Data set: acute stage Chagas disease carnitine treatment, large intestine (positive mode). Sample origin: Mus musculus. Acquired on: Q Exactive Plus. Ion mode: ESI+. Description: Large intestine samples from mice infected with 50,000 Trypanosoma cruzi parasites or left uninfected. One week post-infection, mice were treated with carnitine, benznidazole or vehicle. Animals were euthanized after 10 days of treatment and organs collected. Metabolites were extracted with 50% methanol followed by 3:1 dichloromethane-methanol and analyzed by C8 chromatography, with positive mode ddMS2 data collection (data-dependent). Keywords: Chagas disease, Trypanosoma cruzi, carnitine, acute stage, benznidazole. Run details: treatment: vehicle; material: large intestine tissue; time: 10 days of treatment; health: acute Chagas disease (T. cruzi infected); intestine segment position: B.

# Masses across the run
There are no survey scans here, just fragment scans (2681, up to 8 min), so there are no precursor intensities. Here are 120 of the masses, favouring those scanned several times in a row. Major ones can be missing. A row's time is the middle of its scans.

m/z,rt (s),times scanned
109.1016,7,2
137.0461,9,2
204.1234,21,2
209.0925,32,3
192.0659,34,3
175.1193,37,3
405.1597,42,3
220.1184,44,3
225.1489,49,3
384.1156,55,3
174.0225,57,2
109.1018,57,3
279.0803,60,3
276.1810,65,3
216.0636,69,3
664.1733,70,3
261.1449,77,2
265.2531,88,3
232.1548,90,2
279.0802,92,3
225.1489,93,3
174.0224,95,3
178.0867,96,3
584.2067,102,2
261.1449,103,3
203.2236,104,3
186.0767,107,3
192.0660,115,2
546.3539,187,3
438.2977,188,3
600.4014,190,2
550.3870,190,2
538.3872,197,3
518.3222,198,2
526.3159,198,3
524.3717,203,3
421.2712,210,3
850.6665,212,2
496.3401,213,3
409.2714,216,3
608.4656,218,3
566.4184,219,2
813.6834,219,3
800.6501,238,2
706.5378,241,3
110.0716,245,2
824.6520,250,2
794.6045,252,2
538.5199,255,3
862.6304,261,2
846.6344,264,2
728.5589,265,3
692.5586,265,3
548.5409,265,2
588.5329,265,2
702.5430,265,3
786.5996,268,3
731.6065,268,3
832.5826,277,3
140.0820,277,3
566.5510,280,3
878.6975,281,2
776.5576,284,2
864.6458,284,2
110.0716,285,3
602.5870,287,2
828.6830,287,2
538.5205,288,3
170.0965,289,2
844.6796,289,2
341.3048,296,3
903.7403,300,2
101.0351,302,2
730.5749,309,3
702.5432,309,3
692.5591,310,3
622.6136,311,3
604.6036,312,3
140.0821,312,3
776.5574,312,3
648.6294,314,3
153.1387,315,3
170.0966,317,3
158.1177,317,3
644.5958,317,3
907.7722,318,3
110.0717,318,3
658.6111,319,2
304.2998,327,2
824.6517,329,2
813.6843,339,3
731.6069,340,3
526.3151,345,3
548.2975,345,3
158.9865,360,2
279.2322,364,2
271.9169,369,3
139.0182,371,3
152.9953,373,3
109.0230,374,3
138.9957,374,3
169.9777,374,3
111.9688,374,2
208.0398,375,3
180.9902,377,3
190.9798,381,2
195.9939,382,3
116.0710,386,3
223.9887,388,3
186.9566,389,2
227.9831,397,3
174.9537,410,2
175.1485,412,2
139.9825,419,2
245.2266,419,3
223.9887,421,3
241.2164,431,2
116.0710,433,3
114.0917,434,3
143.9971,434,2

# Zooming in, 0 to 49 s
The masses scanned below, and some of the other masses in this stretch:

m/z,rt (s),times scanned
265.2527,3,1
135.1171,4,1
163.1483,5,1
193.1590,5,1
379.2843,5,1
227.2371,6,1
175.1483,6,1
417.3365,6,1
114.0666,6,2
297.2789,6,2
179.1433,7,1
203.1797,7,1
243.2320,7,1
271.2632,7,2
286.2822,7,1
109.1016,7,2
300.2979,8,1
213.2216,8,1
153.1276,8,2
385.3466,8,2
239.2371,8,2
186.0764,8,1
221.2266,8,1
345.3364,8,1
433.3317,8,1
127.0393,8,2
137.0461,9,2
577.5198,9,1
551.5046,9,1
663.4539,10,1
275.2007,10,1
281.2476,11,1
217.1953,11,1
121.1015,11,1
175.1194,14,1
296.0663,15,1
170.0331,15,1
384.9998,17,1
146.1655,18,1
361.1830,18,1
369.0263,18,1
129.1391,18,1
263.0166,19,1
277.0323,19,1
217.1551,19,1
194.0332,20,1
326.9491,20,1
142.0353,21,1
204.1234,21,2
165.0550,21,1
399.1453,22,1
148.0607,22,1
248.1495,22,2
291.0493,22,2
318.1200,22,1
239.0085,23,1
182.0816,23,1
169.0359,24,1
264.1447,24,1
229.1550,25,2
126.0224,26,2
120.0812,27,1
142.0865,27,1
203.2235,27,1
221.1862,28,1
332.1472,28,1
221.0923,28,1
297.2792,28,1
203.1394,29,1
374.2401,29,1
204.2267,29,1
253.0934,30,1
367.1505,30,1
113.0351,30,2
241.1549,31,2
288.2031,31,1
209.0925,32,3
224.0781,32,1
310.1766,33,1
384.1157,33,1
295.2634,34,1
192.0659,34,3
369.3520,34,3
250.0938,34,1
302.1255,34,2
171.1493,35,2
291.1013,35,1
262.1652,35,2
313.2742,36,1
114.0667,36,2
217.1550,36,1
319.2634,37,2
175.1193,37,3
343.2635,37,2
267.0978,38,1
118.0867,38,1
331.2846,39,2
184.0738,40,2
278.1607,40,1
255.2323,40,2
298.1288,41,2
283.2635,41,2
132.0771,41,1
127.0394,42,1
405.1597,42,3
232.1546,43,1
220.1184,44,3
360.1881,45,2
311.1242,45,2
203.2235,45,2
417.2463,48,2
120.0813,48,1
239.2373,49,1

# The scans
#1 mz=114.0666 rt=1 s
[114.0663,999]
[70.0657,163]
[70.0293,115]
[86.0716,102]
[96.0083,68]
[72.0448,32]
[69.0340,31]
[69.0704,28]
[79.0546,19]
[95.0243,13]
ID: Ion C4H8N3O+, likely [M+H]+ of C4H7N3O; structure open.

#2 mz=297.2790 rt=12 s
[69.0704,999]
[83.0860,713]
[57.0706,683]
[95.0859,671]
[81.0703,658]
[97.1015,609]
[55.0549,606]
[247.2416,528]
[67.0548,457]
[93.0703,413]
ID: Tentatively the lipid FA 18:1 methyl ester (C19H36O2, [M+H]+). Estimated probability 0.64.
Annotated peaks:
247.2416: C18H31+
97.1015: C7H13+
95.0859: C7H11+
93.0703: C7H9+
83.0860: C6H11+
81.0703: C6H9+
69.0704: C5H9+
67.0548: C5H7+
57.0706: C4H9+
55.0549: C4H7+

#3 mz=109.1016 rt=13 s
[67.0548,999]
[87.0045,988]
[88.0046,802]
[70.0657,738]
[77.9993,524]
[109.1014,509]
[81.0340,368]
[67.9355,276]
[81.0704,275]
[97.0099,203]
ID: Precursor loses C2H4 to 81.0704, C3H6 to 67.0548. By mass alone: 81.0704 C6H9+, 67.0548 C5H7+. No formula scored well. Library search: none.

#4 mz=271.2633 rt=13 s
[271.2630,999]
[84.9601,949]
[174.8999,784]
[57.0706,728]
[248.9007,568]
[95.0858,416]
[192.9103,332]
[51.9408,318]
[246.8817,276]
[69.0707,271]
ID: Ion C17H35O2+, likely [M+H]+ of C17H34O2; structure open. Some main peaks are unassigned, so the spectrum may be mixed.

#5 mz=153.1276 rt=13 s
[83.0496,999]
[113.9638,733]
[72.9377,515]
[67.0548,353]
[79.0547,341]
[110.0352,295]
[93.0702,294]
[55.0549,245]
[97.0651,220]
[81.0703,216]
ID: Ion C10H17O+, likely [M+H]+ of C10H16O; structure open. Estimated probability 0.84.
Chance of each structure for C10H16O [M+H]+:
2,4-Decadienal, CCCCCC=CC=CC=O (0.31)
dec-1-en-4-yn-3-ol, C=CC(O)C#CCCCCC (0.04)
none of these (0.65)
Annotated peaks:
97.0651: C6H9O+ loss of C4H8
93.0702: C7H9+ loss of C3H8O
83.0496: C5H7O+ loss of C5H10
81.0703: C6H9+ loss of C4H8O
79.0547: C6H7+ loss of C4H10O
67.0548: C5H7+ loss of C5H10O
55.0549: C4H7+ loss of C6H10O

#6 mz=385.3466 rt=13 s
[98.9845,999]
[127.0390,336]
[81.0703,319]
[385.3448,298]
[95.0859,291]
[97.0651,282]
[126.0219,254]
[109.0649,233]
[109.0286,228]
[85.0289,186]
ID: Ion C27H45O+, likely [M+H]+ of C27H44O; structure open. Estimated probability 0.83. Likely class: Steroids and steroid derivatives.
Chance of each structure for C27H44O [M+H]+:
Previtamin D3, CC1=C(C=CC2=CCCC3(C)C2CCC3C(C)CCCC(C)C)CC(O)CC1 (0.21)
CC(C)CCCC(C)C1C(O)CC2C3CC=C4C=CCCC4(C)C3CCC21C (0.07)
6,19-cyclo-9,10-seco-5(10),7-cholestadien-3-ol, CC(C)CCCC(C)C1CCC2C(=CC3CC4=C3CC(O)CC4)CCCC21C (0.03)
none of these (0.69)
Annotated peaks:
385.3448: C27H45O+ precursor
109.0649: C7H9O+
97.0651: C6H9O+
95.0859: C7H11+
81.0703: C6H9+

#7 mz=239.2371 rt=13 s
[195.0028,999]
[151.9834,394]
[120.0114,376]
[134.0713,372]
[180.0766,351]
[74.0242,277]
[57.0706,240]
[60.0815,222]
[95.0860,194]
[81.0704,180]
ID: Tentative composition C16H31O+. Some main peaks are unassigned, so the spectrum may be mixed.

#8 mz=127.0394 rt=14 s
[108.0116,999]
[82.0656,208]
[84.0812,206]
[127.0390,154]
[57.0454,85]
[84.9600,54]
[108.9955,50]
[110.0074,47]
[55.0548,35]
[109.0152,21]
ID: By mass alone: 57.0454 C2H5N2+. No formula scored well. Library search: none.

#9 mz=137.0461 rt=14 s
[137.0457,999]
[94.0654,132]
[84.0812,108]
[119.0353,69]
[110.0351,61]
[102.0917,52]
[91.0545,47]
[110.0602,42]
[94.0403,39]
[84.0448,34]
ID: Ion C5H5N4O+, likely [M+H]+ of C5H4N4O; structure open.

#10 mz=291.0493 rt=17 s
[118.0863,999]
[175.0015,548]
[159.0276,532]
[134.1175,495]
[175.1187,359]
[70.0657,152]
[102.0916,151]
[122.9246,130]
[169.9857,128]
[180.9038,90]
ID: By mass alone: 70.0657 C4H8N+. Possible markers: 70.0657 (proline immonium). No formula scored well. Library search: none.

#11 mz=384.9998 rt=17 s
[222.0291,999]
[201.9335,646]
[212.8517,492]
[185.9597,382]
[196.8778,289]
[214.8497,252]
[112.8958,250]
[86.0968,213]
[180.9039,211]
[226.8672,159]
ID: Likely inorganic or metal-containing ion. Estimated probability 0.80.

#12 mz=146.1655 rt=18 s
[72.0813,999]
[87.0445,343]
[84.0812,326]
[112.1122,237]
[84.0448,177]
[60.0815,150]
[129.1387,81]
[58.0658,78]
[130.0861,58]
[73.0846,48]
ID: [M+H]+ of C7H19N3, probably spermidine, NCCCCNCCCN. Estimated probability 0.89. Likely class: Organonitrogen compounds.
Chance of each structure for C7H19N3 [M+H]+:
spermidine, NCCCCNCCCN (0.89)
none of these (0.11)
Annotated peaks:
129.1387: C7H17N2+ loss of NH3
72.0813: C4H10N+ loss of C3H10N2
60.0815: C3H10N+ loss of C4H10N2
58.0658: C3H8N+ loss of C4H12N2

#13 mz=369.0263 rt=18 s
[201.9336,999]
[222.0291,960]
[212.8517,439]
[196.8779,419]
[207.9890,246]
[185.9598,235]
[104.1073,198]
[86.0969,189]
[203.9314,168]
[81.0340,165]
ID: By mass alone: 104.1073 C5H14NO+, 86.0969 C5H12N+, 81.0340 C5H5O+. Possible markers: 104.1073 (choline), 86.0969 (leucine or isoleucine immonium). No formula scored well. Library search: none.

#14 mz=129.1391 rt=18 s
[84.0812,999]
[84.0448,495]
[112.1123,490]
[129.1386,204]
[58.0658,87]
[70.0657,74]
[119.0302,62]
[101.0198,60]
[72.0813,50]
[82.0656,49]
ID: Elutes with scan 12, and together they fit one molecule, C7H19N3, as [M+H]+ there and [M+H-NH3]+ here. The ion is then C7H17N2+.
Chance of each structure for C7H16N2 [M+H]+:
3-pyrrolidin-1-ylpropan-1-amine, NCCCN1CCCC1 (0.28)
3-(butylideneamino)propan-1-amine, CCCC=NCCCN (0.04)
none of these (0.68)
Annotated peaks:
129.1386: C7H17N2+ precursor
112.1123: C7H14N+ loss of NH3
84.0812: C5H10N+ loss of C2H7N
72.0813: C4H10N+ loss of C3H7N
70.0657: C4H8N+ loss of C3H9N
58.0658: C3H8N+ loss of C4H9N

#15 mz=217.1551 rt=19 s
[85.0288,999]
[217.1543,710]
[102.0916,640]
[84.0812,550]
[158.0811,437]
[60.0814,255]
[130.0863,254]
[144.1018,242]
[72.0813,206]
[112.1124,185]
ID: Tentative composition C10H21N2O3+. Estimated probability 0.88.
Annotated peaks:
217.1543: C10H21N2O3+ precursor
158.0811: C7H12NO3+ loss of C3H9N
144.1018: C7H14NO2+ loss of C3H7NO
130.0863: C6H12NO2+ loss of C4H9NO
112.1124: C7H14N+
102.0916: C5H12NO+
85.0288: C4H5O2+
84.0812: C5H10N+
72.0813: C4H10N+
60.0814: C3H10N+

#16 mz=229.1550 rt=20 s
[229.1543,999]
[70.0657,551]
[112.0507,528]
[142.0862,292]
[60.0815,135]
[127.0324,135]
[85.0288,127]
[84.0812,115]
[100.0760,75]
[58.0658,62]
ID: Tentative composition C11H21N2O3+. Estimated probability 0.88.
Chance of each structure for C11H20N2O3 [M]+:
Tmap, CC(C(=O)N1CCCC1C(=O)[O-])[N+](C)(C)C (0.15)
none of these (0.85)
Annotated peaks:
229.1543: C11H21N2O3+ precursor
142.0862: C7H12NO2+ loss of C4H9NO
100.0760: C5H10NO+
85.0288: C4H5O2+
84.0812: C5H10N+
70.0657: C4H8N+
60.0815: C3H10N+
58.0658: C3H8N+

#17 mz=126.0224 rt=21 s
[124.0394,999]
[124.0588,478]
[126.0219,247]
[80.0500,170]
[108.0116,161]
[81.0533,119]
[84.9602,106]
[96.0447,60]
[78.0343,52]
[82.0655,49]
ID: Ion formula C2H8NO3S+; adduct and structure open. Some main peaks are unassigned, so the spectrum may be mixed.

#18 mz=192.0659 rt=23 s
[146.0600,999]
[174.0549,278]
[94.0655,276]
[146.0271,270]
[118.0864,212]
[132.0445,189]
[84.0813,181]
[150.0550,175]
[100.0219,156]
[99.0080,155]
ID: Tentative composition C10H10NO3+. Estimated probability 0.79.
Annotated peaks:
174.0549: C10H8NO2+ loss of H2O
150.0550: C8H8NO2+ loss of C2H2O
146.0600: C9H8NO+ loss of CH2O2
132.0445: C8H6NO+ loss of C2H4O2
99.0080: C4H3O3+ loss of C6H7N
94.0655: C6H8N+ loss of C4H2O3

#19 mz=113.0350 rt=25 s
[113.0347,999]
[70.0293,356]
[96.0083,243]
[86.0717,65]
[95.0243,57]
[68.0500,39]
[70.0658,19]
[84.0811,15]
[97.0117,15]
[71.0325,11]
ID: [M+H]+ of C4H4N2O2, probably Uracil, O=c1cc[nH]c(=O)[nH]1. Estimated probability 0.75. Likely class: Diazines. This scan alone may not settle the call.
Chance of each structure for C4H4N2O2 [M+H]+:
Uracil, O=c1cc[nH]c(=O)[nH]1 (0.75)
none of these (0.25)
Annotated peaks:
113.0347: C4H5N2O2+ precursor
96.0083: C4H2NO2+ loss of NH3
95.0243: C4H3N2O+ loss of H2O
70.0293: C3H4NO+ loss of HNCO

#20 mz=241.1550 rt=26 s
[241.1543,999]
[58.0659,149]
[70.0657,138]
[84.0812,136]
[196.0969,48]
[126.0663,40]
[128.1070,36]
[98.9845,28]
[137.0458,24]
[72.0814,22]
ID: Tentative composition C12H21N2O3+. Estimated probability 0.57.
Annotated peaks:
241.1543: C12H21N2O3+ precursor
196.0969: C10H14NO3+ loss of C2H7N
128.1070: C7H14NO+
84.0812: C5H10N+
72.0814: C4H10N+
70.0657: C4H8N+
58.0659: C3H8N+

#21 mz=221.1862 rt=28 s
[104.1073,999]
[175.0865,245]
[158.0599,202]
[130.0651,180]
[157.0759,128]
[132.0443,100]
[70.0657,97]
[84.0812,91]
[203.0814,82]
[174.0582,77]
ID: Tentative composition C10H25N2O3+. Estimated probability 0.53.
Annotated peaks:
104.1073: C5H14NO+
84.0812: C5H10N+
70.0657: C4H8N+

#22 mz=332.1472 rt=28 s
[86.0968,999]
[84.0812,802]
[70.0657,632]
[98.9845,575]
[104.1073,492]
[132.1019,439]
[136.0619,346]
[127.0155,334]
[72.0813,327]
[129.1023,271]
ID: By mass alone: 104.1073 C5H14NO+, 86.0968 C5H12N+, 84.0812 C5H10N+, 72.0813 C4H10N+, 70.0657 C4H8N+. Possible markers: 104.1073 (choline), 86.0968 (leucine or isoleucine immonium), 84.0812 (lysine or pipecolate immonium). No formula scored well. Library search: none.

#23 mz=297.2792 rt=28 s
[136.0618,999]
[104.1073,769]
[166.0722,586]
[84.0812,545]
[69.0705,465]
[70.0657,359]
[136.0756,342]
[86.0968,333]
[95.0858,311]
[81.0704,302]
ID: By mass alone: 95.0858 C7H11+, 86.0968 C5H12N+, 84.0812 C5H10N+, 81.0704 C6H9+, 70.0657 C4H8N+, 69.0705 C5H9+. Possible markers: 86.0968 (leucine or isoleucine immonium), 84.0812 (lysine or pipecolate immonium), 70.0657 (proline immonium). No formula scored well. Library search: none.

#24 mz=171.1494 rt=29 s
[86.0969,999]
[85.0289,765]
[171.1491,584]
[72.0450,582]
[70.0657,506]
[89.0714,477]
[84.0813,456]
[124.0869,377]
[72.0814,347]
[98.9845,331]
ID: Tentative composition C9H19N2O+. Estimated probability 0.50.
Annotated peaks:
171.1491: C9H19N2O+ precursor
89.0714: C3H9N2O+ loss of C6H10
86.0969: C5H12N+ loss of C4H7NO
84.0813: C5H10N+ loss of C4H9NO
72.0814: C4H10N+ loss of C5H9NO
72.0450: C3H6NO+ loss of C6H13N
70.0657: C4H8N+

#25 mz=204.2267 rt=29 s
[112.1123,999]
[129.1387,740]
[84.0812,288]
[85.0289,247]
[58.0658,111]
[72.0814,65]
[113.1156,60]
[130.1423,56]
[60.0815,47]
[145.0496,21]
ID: Ion formula C10H27N4+; adduct and structure open. The selected precursor is its M+1 isotope peak.

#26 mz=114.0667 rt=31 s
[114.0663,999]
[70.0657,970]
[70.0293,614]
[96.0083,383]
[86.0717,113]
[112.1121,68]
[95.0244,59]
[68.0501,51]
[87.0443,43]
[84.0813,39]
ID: Ion C4H8N3O+, likely [M+H]+ of C4H7N3O; structure open.

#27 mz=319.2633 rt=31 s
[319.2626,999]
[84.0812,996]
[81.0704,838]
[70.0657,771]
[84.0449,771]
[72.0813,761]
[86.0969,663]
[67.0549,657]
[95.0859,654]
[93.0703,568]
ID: By mass alone: 95.0859 C7H11+, 93.0703 C7H9+, 86.0969 C5H12N+, 84.0812 C5H10N+, 84.0449 C4H6NO+, 81.0704 C6H9+, 72.0813 C4H10N+, 70.0657 C4H8N+, 67.0549 C5H7+. Possible markers: 86.0969 (leucine or isoleucine immonium), 84.0812 (lysine or pipecolate immonium), 84.0449 (glutamate or glutamine fragment). No formula scored well. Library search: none.

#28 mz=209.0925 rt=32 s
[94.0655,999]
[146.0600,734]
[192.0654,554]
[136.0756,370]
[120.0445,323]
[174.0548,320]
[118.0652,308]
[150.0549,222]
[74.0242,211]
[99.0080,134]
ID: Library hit: Kynurenine; C10H12N2O3; [M+H]+; Nc1ccccc1C(=O)CC(N)C(=O)O. No standard was run, so an isomer is possible.
Annotated peaks:
192.0654: C10H10NO3+ loss of NH3
174.0548: C10H8NO2+ loss of H2O + NH3
150.0549: C8H8NO2+ loss of C2H5NO
146.0600: C9H8NO+ loss of CH5NO2
136.0756: C8H10NO+ loss of C2H3NO2
120.0445: C7H6NO+ loss of C3H7NO2
118.0652: C8H8N+ loss of C2H5NO3
99.0080: C4H3O3+
94.0655: C6H8N+
74.0242: C2H4NO2+

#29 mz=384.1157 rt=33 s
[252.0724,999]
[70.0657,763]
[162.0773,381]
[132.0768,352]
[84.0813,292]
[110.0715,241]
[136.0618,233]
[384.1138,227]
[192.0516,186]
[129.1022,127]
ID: [M+H]+ of C14H17N5O8, probably S-N6-succinyladenosine, O=C(O)CC(Nc1ncnc2c1ncn2C1OC(CO)C(O)C1O)C(=O)O. Estimated probability 0.85.
Chance of each structure for C14H17N5O8 [M+H]+:
S-N6-succinyladenosine, O=C(O)CC(Nc1ncnc2c1ncn2C1OC(CO)C(O)C1O)C(=O)O (0.85)
none of these (0.15)
Annotated peaks:
384.1138: C14H18N5O8+ precursor
136.0618: C5H6N5+ protonated adenine
132.0768: C4H10N3O2+
129.1022: C6H13N2O+
110.0715: C5H8N3+
84.0813: C5H10N+
70.0657: C4H8N+

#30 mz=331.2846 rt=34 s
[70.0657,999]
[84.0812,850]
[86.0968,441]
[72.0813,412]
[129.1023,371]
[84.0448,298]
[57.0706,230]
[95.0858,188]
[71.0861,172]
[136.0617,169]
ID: By mass alone: 95.0858 C7H11+, 86.0968 C5H12N+, 84.0812 C5H10N+, 84.0448 C4H6NO+, 72.0813 C4H10N+, 71.0861 C5H11+, 70.0657 C4H8N+, 57.0706 C4H9+. Possible markers: 86.0968 (leucine or isoleucine immonium), 84.0812 (lysine or pipecolate immonium), 84.0448 (glutamate or glutamine fragment). No formula scored well. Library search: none.

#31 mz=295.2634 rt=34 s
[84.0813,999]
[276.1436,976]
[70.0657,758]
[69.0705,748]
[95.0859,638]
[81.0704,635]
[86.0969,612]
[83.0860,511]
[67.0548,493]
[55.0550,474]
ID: By mass alone: 95.0859 C7H11+, 86.0969 C5H12N+, 84.0813 C5H10N+, 83.0860 C6H11+, 81.0704 C6H9+, 70.0657 C4H8N+, 69.0705 C5H9+, 67.0548 C5H7+, 55.0550 C4H7+. Possible markers: 86.0969 (leucine or isoleucine immonium), 84.0813 (lysine or pipecolate immonium), 70.0657 (proline immonium). No formula scored well. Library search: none.

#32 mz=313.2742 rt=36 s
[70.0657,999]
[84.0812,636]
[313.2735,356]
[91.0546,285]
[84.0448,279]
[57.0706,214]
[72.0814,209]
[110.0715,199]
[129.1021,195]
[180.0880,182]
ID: By mass alone: 110.0715 C5H8N3+, 91.0546 C7H7+, 84.0812 C5H10N+, 84.0448 C4H6NO+, 72.0814 C4H10N+, 70.0657 C4H8N+, 57.0706 C4H9+. Possible markers: 110.0715 (histidine immonium), 91.0546 (benzyl or tropylium), 84.0812 (lysine or pipecolate immonium). No formula scored well. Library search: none.

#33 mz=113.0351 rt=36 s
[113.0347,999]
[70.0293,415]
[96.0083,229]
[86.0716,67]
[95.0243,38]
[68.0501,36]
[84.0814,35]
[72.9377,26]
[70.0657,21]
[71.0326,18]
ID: [M+H]+ of C4H4N2O2, probably Uracil, O=c1cc[nH]c(=O)[nH]1. Estimated probability 0.83.
Chance of each structure for C4H4N2O2 [M+H]+:
Uracil, O=c1cc[nH]c(=O)[nH]1 (0.83)
none of these (0.17)
Annotated peaks:
113.0347: C4H5N2O2+ precursor
96.0083: C4H2NO2+ loss of NH3
95.0243: C4H3N2O+ loss of H2O
70.0293: C3H4NO+ loss of HNCO

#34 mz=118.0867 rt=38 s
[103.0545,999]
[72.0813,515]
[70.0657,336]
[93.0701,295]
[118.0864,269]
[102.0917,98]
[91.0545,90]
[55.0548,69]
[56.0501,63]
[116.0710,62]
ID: Ion formula C5H12NO2+; adduct and structure open. Some main peaks are unassigned, so the spectrum may be mixed.

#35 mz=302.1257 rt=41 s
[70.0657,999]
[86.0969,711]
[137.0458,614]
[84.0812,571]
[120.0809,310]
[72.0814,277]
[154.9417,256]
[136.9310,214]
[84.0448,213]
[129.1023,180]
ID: By mass alone: 120.0809 C8H10N+, 86.0969 C5H12N+, 84.0812 C5H10N+, 84.0448 C4H6NO+, 72.0814 C4H10N+, 70.0657 C4H8N+. Possible markers: 120.0809 (phenylalanine immonium), 86.0969 (leucine or isoleucine immonium), 84.0812 (lysine or pipecolate immonium). No formula scored well. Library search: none.

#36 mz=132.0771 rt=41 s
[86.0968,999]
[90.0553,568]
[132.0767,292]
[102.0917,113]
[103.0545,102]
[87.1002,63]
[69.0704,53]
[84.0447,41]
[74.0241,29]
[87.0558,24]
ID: Ion formula C4H10N3O2+; adduct and structure open. Some main peaks are unassigned, so the spectrum may be mixed.

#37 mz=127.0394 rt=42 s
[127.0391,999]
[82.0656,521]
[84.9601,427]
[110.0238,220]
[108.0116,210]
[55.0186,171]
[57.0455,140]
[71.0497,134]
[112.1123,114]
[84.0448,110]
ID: By mass alone: 71.0497 C4H7O+, 57.0455 C2H5N2+, 55.0186 C3H3O+. No formula scored well. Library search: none.

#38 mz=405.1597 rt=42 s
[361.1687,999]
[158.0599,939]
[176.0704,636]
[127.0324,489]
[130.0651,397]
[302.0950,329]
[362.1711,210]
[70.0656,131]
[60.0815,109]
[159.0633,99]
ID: Candidate ion formulas, none certain: C19H25N4O4S+, score 0.55. Top candidate: [M+H]+ of C19H24N4O4S. If C19H25N4O4S+: fragments: 361.1687 C18H25N4O2S+, 302.0950 C15H16N3O2S+, 176.0704 C10H10NO2+, 158.0599 C10H8NO+, 130.0651 C9H8N+, 127.0324 C5H7N2S+, 70.0656 C4H8N+, 60.0815 C3H10N+. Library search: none.

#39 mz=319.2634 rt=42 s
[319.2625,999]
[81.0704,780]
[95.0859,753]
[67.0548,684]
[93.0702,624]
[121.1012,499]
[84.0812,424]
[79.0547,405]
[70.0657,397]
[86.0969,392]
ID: By mass alone: 121.1012 C9H13+, 95.0859 C7H11+, 93.0702 C7H9+, 86.0969 C5H12N+, 84.0812 C5H10N+, 81.0704 C6H9+, 79.0547 C6H7+, 70.0657 C4H8N+, 67.0548 C5H7+. Possible markers: 86.0969 (leucine or isoleucine immonium), 84.0812 (lysine or pipecolate immonium), 70.0657 (proline immonium). No formula scored well. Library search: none.

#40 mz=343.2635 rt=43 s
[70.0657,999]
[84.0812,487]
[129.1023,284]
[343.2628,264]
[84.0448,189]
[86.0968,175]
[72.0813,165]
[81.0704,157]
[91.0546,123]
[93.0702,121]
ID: By mass alone: 93.0702 C7H9+, 91.0546 C7H7+, 86.0968 C5H12N+, 84.0812 C5H10N+, 84.0448 C4H6NO+, 81.0704 C6H9+, 72.0813 C4H10N+, 70.0657 C4H8N+. Possible markers: 86.0968 (leucine or isoleucine immonium), 84.0812 (lysine or pipecolate immonium), 84.0448 (glutamate or glutamine fragment). No formula scored well. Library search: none.

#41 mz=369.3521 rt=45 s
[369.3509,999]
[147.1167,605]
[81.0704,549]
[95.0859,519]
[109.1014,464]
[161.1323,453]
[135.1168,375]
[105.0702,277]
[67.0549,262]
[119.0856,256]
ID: By mass alone: 161.1323 C12H17+, 147.1167 C11H15+, 135.1168 C10H15+, 119.0856 C9H11+, 109.1014 C8H13+, 105.0702 C8H9+, 95.0859 C7H11+, 81.0704 C6H9+, 67.0549 C5H7+. No formula scored well. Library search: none.

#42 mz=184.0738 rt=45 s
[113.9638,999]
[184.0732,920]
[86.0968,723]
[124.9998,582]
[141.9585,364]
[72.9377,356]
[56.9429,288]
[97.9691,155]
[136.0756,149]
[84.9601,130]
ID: Ion formula C5H15NO4P+; adduct and structure open.

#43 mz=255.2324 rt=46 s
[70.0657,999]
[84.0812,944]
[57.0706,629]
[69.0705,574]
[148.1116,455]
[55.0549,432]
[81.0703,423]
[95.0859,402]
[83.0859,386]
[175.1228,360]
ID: By mass alone: 95.0859 C7H11+, 83.0859 C6H11+, 81.0703 C6H9+, 69.0705 C5H9+, 57.0706 C4H9+, 55.0549 C4H7+. No formula scored well. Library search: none.

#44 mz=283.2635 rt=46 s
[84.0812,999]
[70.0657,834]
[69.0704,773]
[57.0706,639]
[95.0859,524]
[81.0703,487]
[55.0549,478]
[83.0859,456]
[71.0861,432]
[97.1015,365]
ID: By mass alone: 97.1015 C7H13+, 95.0859 C7H11+, 83.0859 C6H11+, 81.0703 C6H9+, 71.0861 C5H11+, 70.0657 C4H8N+, 69.0704 C5H9+, 57.0706 C4H9+, 55.0549 C4H7+. Possible markers: 70.0657 (proline immonium). No formula scored well. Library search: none.

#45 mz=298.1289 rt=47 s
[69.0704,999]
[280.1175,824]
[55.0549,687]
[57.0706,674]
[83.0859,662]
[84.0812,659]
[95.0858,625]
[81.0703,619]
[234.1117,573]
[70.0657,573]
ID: Ion C14H20NO6+, likely [M+H]+ of C14H19NO6; structure open. This scan alone may not settle the call. Estimated probability 0.71.
Annotated peaks:
280.1175: C14H18NO5+ loss of H2O
95.0858: C7H11+
84.0812: C5H10N+
83.0859: C6H11+
81.0703: C6H9+
70.0657: C4H8N+
69.0704: C5H9+
57.0706: C4H9+
55.0549: C4H7+

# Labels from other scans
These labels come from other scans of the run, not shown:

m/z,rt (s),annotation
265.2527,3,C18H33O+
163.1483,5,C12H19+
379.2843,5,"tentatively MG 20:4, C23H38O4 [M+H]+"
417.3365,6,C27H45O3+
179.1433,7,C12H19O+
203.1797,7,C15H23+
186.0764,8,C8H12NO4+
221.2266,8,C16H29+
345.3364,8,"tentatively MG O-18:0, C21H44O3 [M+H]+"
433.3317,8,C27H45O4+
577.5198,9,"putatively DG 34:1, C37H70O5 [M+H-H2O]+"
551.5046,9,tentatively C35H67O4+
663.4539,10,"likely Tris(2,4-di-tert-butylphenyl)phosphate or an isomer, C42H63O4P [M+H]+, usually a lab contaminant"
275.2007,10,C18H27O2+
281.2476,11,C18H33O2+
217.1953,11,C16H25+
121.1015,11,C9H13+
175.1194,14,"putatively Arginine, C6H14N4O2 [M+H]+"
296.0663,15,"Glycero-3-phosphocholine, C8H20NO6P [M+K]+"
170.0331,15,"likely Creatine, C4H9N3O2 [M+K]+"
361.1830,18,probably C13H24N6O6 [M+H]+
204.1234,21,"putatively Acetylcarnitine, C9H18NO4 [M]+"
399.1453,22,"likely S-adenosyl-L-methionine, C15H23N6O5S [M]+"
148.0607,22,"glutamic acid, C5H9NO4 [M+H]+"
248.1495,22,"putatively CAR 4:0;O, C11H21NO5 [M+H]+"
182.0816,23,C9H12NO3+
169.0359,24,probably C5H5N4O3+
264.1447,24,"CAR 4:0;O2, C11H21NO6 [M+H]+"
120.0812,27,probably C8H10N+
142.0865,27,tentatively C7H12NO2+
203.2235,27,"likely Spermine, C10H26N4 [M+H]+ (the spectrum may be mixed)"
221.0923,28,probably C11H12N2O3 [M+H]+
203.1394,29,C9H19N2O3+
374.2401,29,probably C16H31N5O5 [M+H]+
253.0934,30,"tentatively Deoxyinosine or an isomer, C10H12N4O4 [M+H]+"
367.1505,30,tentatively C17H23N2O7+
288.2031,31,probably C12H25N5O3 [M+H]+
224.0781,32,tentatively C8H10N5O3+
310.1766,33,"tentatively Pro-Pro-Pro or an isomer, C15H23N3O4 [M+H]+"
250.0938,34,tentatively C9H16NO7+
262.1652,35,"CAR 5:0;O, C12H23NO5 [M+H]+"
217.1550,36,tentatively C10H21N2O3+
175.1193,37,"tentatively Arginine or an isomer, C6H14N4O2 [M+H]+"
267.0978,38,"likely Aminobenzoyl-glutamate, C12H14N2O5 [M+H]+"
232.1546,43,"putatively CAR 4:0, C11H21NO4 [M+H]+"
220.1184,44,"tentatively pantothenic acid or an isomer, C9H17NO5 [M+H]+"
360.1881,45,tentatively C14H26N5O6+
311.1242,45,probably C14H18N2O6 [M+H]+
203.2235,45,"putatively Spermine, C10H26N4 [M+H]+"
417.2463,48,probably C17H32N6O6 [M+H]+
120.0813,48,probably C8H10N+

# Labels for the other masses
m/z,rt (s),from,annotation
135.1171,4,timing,probably [M+H-H2O]+ of the molecule that gives 153.1276 (C10H16O)
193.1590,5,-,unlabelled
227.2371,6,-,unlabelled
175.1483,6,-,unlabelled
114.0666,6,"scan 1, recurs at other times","probably C4H7N3O [M+H]+ (perhaps background, or a peak's tail)"
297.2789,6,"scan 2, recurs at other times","tentatively FA 18:1 methyl ester, C19H36O2 [M+H]+ (perhaps background, or a peak's tail)"
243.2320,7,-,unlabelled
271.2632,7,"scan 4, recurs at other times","probably C17H34O2 [M+H]+ (the spectrum may be mixed) (perhaps background, or a peak's tail)"
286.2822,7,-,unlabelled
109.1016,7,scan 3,unlabelled
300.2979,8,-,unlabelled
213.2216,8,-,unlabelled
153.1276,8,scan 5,probably C10H16O [M+H]+
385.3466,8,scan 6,probably C27H44O [M+H]+
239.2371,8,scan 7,tentatively C16H31O+ (the spectrum may be mixed)
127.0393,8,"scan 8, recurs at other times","unlabelled (perhaps background, or a peak's tail)"
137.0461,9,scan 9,probably C5H4N4O [M+H]+
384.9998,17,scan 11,probably an inorganic or metal-containing ion
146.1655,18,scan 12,"likely spermidine, C7H19N3 [M+H]+"
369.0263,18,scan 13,unlabelled
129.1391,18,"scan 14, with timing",probably [M+H-NH3]+ of the molecule that gives 146.1655 (likely spermidine)
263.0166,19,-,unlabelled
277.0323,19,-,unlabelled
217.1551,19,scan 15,tentatively C10H21N2O3+
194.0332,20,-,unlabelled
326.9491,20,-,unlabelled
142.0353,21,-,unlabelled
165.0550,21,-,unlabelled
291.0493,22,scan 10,unlabelled
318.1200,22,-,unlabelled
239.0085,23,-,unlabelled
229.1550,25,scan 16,tentatively C11H21N2O3+
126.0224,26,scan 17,probably C2H8NO3S+ (the spectrum may be mixed)
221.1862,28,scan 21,tentatively C10H25N2O3+
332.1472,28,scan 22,unlabelled
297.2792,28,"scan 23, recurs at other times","unlabelled (perhaps background, or a peak's tail)"
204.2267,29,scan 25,perhaps an isotope peak of C10H27N4+
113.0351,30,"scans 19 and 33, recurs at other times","likely Uracil, C4H4N2O2 [M+H]+ (perhaps background, or a peak's tail)"
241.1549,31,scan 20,tentatively C12H21N2O3+
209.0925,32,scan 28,"putatively Kynurenine, C10H12N2O3 [M+H]+"
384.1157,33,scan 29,"likely S-N6-succinyladenosine, C14H17N5O8 [M+H]+"
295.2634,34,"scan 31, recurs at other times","unlabelled (perhaps background, or a peak's tail)"
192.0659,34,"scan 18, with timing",probably [M+H-NH3]+ of the molecule that gives 209.0925 (putatively Kynurenine)
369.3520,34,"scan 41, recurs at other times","unlabelled (perhaps background, or a peak's tail)"
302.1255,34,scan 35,unlabelled
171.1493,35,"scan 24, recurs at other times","tentatively C9H19N2O+ (perhaps background, or a peak's tail)"
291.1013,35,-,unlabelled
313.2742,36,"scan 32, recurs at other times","unlabelled (perhaps background, or a peak's tail)"
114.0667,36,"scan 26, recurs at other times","probably C4H7N3O [M+H]+ (perhaps background, or a peak's tail)"
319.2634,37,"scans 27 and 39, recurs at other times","unlabelled (perhaps background, or a peak's tail)"
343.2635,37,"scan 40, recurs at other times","unlabelled (perhaps background, or a peak's tail)"
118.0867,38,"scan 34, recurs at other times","probably C5H12NO2+ (the spectrum may be mixed) (perhaps background, or a peak's tail)"
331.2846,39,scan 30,unlabelled
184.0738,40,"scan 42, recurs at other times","probably C5H15NO4P+ (perhaps background, or a peak's tail)"
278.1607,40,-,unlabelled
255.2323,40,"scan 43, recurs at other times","unlabelled (perhaps background, or a peak's tail)"
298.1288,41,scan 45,probably C14H19NO6 [M+H]+
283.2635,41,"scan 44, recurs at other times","unlabelled (perhaps background, or a peak's tail)"
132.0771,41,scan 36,probably C4H10N3O2+ (the spectrum may be mixed)
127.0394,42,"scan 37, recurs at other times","unlabelled (perhaps background, or a peak's tail)"
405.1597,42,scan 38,unlabelled
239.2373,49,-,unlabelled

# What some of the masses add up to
- At 8 s, 2 masses probably come from one molecule, C10H16O: 153.1276 [M+H]+ and 135.1171 [M+H-H2O]+.
- At 18 s, 2 masses probably come from one molecule, likely spermidine (C7H19N3): 146.1655 [M+H]+ and 129.1391 [M+H-NH3]+.
- At 32 s, 2 masses probably come from one molecule, putatively Kynurenine (C10H12N2O3): 209.0925 [M+H]+ and 192.0659 [M+H-NH3]+.